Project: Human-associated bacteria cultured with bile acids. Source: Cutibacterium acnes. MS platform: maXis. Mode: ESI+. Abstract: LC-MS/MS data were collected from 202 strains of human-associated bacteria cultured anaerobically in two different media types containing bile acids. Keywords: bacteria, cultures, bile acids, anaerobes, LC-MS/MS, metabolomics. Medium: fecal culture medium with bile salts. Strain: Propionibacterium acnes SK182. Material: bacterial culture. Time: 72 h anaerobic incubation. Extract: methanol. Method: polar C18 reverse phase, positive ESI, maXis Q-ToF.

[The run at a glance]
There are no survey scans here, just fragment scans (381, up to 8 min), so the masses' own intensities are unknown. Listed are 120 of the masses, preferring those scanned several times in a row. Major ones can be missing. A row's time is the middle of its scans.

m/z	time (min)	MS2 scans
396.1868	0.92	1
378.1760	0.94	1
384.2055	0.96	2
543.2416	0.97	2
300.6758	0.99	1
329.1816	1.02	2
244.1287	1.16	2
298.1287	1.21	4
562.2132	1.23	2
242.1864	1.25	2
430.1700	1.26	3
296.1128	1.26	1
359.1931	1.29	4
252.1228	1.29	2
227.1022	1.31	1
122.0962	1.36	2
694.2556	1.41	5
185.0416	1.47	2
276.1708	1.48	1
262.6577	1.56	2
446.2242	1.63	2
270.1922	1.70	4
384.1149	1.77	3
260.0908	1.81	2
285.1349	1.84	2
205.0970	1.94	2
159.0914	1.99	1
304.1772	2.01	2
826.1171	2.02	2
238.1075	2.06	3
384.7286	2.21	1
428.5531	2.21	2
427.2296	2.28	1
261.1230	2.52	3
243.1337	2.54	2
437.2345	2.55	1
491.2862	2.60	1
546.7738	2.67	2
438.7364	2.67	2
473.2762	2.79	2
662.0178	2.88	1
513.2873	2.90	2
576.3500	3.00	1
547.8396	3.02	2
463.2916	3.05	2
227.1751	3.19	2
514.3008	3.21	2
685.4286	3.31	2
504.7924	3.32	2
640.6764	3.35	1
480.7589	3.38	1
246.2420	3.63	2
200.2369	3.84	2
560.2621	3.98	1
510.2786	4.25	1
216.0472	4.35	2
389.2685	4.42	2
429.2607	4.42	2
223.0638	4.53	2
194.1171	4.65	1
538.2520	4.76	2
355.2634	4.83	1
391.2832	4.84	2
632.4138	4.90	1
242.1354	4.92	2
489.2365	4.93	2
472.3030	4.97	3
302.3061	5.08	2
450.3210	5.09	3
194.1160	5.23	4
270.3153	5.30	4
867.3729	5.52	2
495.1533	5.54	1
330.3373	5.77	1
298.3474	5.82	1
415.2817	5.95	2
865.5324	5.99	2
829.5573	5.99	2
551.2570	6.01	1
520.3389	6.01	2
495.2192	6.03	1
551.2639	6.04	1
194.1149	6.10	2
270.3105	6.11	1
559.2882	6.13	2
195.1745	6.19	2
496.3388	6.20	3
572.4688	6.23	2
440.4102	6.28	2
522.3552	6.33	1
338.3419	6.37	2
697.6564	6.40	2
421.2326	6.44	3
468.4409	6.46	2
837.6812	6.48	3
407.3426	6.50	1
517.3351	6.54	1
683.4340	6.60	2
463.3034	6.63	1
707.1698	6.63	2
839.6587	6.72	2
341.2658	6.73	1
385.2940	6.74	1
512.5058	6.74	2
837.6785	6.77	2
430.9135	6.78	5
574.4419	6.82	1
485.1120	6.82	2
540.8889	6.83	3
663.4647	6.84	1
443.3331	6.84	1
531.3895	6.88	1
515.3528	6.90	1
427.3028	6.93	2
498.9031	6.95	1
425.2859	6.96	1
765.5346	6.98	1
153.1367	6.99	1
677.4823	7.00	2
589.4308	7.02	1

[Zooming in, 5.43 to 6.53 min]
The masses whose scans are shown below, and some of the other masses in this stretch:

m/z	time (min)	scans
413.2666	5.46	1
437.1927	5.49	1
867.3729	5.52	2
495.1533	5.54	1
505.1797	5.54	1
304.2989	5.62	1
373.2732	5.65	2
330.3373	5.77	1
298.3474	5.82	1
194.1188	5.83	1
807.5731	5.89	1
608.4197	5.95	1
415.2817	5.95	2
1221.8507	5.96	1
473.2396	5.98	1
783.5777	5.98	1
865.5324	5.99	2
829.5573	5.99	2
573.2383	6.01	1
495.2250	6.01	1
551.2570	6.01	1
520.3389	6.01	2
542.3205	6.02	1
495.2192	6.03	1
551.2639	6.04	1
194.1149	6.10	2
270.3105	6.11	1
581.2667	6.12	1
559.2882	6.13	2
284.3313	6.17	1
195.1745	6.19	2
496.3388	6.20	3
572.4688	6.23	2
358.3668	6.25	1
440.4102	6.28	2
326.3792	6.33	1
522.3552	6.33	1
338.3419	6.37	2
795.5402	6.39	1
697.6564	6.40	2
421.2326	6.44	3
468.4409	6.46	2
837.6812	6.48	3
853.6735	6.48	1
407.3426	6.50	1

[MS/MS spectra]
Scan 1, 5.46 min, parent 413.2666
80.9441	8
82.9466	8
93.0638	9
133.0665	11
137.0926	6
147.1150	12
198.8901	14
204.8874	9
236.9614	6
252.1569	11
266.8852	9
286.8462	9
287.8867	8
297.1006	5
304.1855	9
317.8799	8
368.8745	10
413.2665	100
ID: Best ion formula, uncertain: C24H38NaO4+. A better scan would help confirm this.

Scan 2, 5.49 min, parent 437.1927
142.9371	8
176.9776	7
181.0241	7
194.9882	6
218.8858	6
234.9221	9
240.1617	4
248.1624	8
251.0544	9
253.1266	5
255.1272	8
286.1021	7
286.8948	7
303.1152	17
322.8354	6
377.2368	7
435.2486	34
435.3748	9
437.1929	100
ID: Best ion formula, uncertain: C24H30NaO6+. A better scan would help confirm this.

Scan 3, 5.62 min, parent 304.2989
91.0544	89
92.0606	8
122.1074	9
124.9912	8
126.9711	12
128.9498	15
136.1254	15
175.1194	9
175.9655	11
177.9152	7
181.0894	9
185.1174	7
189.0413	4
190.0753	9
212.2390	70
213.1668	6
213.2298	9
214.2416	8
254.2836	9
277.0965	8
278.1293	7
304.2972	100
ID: Best ion formula, uncertain: C21H38N+.

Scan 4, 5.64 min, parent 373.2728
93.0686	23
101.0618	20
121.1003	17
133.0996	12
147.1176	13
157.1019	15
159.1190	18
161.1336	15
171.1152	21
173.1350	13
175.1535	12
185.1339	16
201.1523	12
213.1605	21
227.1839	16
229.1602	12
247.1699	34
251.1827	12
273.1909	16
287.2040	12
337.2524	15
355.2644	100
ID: Composition C24H37O3+; not identified further.

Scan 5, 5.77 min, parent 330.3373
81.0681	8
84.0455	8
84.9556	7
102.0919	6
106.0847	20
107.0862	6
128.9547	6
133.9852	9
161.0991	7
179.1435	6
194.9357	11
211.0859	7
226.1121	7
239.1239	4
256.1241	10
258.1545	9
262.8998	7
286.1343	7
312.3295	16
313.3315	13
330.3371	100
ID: Best ion formula, uncertain: C20H44NO2+.

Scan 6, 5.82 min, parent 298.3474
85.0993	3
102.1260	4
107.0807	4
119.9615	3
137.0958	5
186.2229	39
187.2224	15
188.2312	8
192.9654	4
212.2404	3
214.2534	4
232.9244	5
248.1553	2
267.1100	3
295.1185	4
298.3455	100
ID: Best ion formula, uncertain: C20H44N+.

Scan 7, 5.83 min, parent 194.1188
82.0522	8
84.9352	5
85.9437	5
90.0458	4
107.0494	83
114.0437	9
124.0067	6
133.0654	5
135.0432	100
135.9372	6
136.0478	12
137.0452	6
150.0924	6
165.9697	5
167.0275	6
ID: Best ion formula, uncertain: C11H16NO2+. A better scan would help confirm this.
Peak assignments: 107.0494 = C7H7O+ (C4H9NO lost) | 135.0432 = C8H7O2+ (C3H9N lost)
Possible structures for C11H16NO2 [M]+ (probability): 0.10 (4-carboxyphenyl)methyl-trimethylazanium, C[N+](C)(C)Cc1ccc(C(=O)O)cc1 | 0.90 other

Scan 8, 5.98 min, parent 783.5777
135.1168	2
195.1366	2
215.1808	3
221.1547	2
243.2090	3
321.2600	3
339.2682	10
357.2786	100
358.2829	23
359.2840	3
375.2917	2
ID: Tentatively CC(CCC(=O)O)C1CCC2C3C(O)CC4CC(OC(=O)CCC(C)C5CCC6C7C(O)CC8CC(O)CCC8(C)C7CC(O)C56C)CCC4(C)C3CCC12C or a related isomer (C48H78O8, [M+H]+).
Peak assignments: 339.2682 = C24H35O+ | 357.2786 = C24H37O2+
Possible structures for C48H78O8 [M+H]+ (probability): 0.38 CC(CCC(=O)O)C1CCC2C3C(O)CC4CC(OC(=O)CCC(C)C5CCC6C7C(O)CC8CC(O)CCC8(C)C7CC(O)C56C)CCC4(C)C3CCC12C | 0.10 CC(CCC(=O)OC1CCC2(C)C(C1)CC(O)C1C2CC(O)C2(C)C(C(C)CCC(=O)O)CCC12)C1CCC2C3CCC4CC(O)CCC4(C)C3CC(O)C12C | 0.07 CC(CCC(=O)OC1CCC2(C)C(C1)CC(O)C1C2CC(O)C2(C)C(C(C)CCC(=O)O)CCC12)C1CCC2C3C(O)CC4CC(O)CCC4(C)C3CCC12C | 0.45 other

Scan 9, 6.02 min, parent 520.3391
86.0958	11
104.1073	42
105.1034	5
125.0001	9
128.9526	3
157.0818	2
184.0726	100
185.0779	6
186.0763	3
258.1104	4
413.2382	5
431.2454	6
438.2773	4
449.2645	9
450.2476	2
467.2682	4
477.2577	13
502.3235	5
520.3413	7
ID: Level 3: LPC 18:2 | C26H50NO7P | [M+H]+.
Peak assignments: 86.0958 = C5H12N+ | 104.1073 = C5H14NO+ | 125.0001 = C2H6O4P+ | 184.0726 = C5H15NO4P+ | 449.2645 = C22H42O7P+ (C4H9N lost) | 520.3413 = C26H51NO7P+ (precursor)

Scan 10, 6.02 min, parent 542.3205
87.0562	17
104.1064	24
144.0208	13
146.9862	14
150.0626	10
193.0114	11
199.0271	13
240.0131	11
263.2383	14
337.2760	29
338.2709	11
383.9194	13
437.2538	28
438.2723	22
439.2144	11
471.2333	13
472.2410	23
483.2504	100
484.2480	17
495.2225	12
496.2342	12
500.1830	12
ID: Elutes with scan 9, and together they fit one molecule, C26H50NO7P, as [M+H]+ there and [M+Na]+ here. That would make the ion C26H50NNaO7P+.

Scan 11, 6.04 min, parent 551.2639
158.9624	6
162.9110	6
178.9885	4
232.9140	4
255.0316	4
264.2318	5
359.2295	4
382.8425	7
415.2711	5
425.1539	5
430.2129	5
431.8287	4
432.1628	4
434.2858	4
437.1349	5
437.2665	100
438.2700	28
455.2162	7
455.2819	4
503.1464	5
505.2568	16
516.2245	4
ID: Best ion formula, uncertain: C30H40NaO8+. A better scan would help confirm this.
Peak assignments: 425.1539 = C22H26NaO7+ | 505.2568 = C29H38NaO6+ (CH2O2 lost)

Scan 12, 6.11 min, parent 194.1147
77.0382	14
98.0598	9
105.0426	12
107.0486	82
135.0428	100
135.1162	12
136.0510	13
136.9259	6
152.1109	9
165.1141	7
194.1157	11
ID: Unassigned.

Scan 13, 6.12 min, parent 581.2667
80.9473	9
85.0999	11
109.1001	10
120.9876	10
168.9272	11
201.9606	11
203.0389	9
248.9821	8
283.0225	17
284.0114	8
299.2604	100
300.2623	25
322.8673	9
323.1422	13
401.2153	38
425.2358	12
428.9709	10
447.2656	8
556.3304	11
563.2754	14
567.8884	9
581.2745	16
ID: Best ion formula, uncertain: C24H47NaO12P+. This ion alone may not settle the call.

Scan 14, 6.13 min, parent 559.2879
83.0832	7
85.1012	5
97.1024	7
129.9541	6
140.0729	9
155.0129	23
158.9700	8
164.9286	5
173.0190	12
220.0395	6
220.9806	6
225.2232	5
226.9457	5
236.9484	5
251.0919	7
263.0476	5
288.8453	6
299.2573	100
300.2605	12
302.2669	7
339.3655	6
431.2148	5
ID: Tentatively the lipid LPI 15:0 (C24H47O12P, [M+H]+).
Peak assignments: 85.1012 = C6H13+ | 251.0919 = C13H15O5+ | 299.2573 = C18H35O3+

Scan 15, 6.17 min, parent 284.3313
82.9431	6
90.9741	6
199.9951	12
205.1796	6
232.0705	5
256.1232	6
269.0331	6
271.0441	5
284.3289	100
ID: Best ion formula, uncertain: C19H42N+.

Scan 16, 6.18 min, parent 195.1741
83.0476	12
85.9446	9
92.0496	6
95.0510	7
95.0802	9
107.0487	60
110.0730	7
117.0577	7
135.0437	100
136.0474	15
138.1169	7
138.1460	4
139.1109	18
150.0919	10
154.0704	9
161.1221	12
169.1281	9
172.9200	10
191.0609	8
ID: Ion C13H23O+, likely [M+H]+ of C13H22O; structure open. Some main peaks are unassigned, so the spectrum may be mixed.

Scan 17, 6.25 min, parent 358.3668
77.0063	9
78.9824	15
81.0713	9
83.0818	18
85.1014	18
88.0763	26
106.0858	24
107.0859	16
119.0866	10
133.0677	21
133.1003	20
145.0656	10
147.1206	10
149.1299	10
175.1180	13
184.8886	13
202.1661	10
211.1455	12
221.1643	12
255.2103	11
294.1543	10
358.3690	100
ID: Best ion formula, uncertain: C22H48NO2+. A better scan would help confirm this.

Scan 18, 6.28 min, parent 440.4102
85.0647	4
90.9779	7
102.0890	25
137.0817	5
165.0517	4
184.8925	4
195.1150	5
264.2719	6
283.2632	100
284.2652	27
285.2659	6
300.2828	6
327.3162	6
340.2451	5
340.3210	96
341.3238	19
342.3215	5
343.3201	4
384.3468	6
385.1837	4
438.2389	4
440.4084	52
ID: Best ion formula, uncertain: C27H54NO3+. A better scan would help confirm this.
Peak assignments: 85.0647 = C5H9O+ | 283.2632 = C18H35O2+ | 340.3210 = C21H42NO2+ | 384.3468 = C23H46NO3+ (C4H8 lost) | 440.4084 = C27H54NO3+ (precursor)

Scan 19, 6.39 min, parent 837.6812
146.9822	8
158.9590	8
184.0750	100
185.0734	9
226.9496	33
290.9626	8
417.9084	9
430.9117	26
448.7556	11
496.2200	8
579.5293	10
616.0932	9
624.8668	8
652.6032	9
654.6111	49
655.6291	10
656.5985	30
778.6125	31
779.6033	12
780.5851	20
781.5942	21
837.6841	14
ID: Best ion formula, uncertain: C47H95N2NaO6P+.
Peak assignments: 146.9822 = C2H5NaO4P+ | 184.0750 = C12H10NO+ | 652.6032 = C44H78NO2+ | 779.6033 = C43H85N2NaO6P+ (C4H10 lost) | 837.6841 = C47H95N2NaO6P+ (precursor)

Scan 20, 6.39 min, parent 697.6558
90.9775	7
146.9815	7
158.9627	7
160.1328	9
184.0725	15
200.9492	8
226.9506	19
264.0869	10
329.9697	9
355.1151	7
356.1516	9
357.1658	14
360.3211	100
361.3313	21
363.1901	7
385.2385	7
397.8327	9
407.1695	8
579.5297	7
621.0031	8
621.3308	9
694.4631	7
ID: Composition C44H86N2NaO2+; not identified further. A better scan would help confirm this.
Peak assignments: 160.1328 = C8H18NO2+ | 360.3211 = C22H43NNaO+

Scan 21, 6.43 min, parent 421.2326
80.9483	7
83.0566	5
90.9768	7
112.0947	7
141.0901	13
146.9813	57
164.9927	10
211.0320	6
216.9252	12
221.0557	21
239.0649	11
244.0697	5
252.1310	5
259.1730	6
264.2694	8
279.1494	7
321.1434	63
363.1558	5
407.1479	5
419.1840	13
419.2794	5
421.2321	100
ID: [M+Na]+ of C18H39O7P; best candidate, uncertain: Tri(butoxyethyl)phosphate, CCCCOCCOP(=O)(OCCOCCCC)OCCOCCCC. Class: Organic phosphoric acids and derivatives.
Peak assignments: 141.0901 = C8H13O2+ | 146.9813 = C2H5NaO4P+ | 164.9927 = C2H7NaO5P+ | 239.0649 = C6H17NaO6P+ | 321.1434 = C12H27NaO6P+ | 421.2321 = C18H39NaO7P+ (precursor)
Possible structures for C18H39O7P [M+Na]+ (probability): 0.64 Tri(butoxyethyl)phosphate, CCCCOCCOP(=O)(OCCOCCCC)OCCOCCCC | 0.36 other

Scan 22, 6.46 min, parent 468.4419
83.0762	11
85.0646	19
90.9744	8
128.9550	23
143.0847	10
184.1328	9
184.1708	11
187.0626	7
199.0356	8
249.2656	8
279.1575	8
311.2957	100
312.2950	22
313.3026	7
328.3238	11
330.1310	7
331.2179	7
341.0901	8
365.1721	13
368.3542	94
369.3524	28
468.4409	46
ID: Best ion formula, uncertain: C29H58NO3+.

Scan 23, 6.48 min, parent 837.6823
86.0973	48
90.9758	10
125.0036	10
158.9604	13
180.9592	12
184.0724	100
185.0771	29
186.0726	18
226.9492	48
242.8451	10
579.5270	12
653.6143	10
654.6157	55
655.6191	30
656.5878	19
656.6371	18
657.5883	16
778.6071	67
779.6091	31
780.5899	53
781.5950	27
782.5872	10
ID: Best ion formula, uncertain: C47H95N2NaO6P+. Class: Sphingolipids.
Peak assignments: 657.5883 = C40H78N2NaO3+ | 778.6071 = C44H86NNaO6P+ (C3H9N lost)

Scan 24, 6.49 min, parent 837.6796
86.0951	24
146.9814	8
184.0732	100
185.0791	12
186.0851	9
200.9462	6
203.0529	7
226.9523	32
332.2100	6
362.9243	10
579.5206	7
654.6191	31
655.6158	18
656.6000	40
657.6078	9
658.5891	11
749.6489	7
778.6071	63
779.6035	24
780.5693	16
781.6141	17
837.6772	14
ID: Best ion formula, uncertain: C47H95N2NaO6P+.
Peak assignments: 146.9814 = C2H5NaO4P+ | 654.6191 = C44H80NO2+ | 778.6071 = C44H86NNaO6P+ (C3H9N lost) | 779.6035 = C43H85N2NaO6P+ (C4H10 lost) | 781.6141 = C43H87N2NaO6P+ (C4H8 lost) | 837.6772 = C47H95N2NaO6P+ (precursor)

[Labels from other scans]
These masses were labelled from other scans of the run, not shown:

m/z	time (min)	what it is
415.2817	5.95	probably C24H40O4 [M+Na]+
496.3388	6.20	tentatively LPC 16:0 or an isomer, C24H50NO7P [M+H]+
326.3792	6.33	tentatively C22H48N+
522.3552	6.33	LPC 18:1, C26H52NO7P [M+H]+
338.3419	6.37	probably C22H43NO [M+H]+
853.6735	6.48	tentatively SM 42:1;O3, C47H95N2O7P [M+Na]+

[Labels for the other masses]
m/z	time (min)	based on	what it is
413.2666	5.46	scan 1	tentatively C24H38NaO4+
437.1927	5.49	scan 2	tentatively C24H30NaO6+
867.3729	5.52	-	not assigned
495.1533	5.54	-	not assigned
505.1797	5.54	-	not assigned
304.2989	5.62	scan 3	tentatively C21H38N+
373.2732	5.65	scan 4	probably C24H37O3+
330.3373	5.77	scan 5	tentatively C20H44NO2+
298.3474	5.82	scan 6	tentatively C20H44N+
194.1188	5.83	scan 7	tentatively C11H16NO2+
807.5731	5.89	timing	probably [2M+Na]+ of the molecule that gives 415.2817 (C24H40O4)
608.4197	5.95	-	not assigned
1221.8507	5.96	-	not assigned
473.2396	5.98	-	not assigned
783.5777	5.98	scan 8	tentatively CC(CCC(=O)O)C1CCC2C3C(O)CC4CC(OC(=O)CCC(C)C5CCC6C7C(O)CC8CC(O)CCC8(C)C7CC(O)C56C)CCC4(C)C3CCC12C or an isomer, C48H78O8 [M+H]+
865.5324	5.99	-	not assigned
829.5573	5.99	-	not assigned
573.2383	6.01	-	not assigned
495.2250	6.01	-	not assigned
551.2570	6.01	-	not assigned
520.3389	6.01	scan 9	LPC 18:2, C26H50NO7P [M+H]+
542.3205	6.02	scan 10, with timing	probably [M+Na]+ of the molecule that gives 520.3389 (LPC 18:2)
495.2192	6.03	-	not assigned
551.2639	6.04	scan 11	tentatively C30H40NaO8+
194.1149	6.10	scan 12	not assigned
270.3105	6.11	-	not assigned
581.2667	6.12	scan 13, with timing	probably [M+Na]+ of the molecule that gives 559.2882 (tentatively LPI 15:0)
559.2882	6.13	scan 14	tentatively LPI 15:0, C24H47O12P [M+H]+
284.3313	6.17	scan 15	tentatively C19H42N+
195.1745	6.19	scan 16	probably C13H22O [M+H]+ (the spectrum may be mixed)
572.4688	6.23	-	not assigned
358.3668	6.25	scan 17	tentatively C22H48NO2+
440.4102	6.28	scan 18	tentatively C27H54NO3+
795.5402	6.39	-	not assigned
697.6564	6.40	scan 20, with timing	probably [2M+Na]+ of the molecule that gives 338.3419 (C22H43NO)
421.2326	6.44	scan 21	tentatively Tri(butoxyethyl)phosphate, C18H39O7P [M+Na]+, usually a lab contaminant
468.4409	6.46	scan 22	tentatively C29H58NO3+
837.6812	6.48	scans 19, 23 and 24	tentatively C47H95N2NaO6P+
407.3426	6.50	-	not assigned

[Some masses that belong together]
- At 5.95 min, 2 masses probably come from one molecule, C24H40O4: 415.2817 [M+Na]+ and 807.5731 [2M+Na]+.
- At 6.01 min, 2 masses probably come from one molecule, LPC 18:2 (C26H50NO7P): 520.3389 [M+H]+ and 542.3205 [M+Na]+.
- At 6.13 min, 2 masses probably come from one molecule, tentatively LPI 15:0 (C24H47O12P): 559.2882 [M+H]+ and 581.2667 [M+Na]+.
- At 6.37 min, 2 masses probably come from one molecule, C22H43NO: 338.3419 [M+H]+ and 697.6564 [2M+Na]+.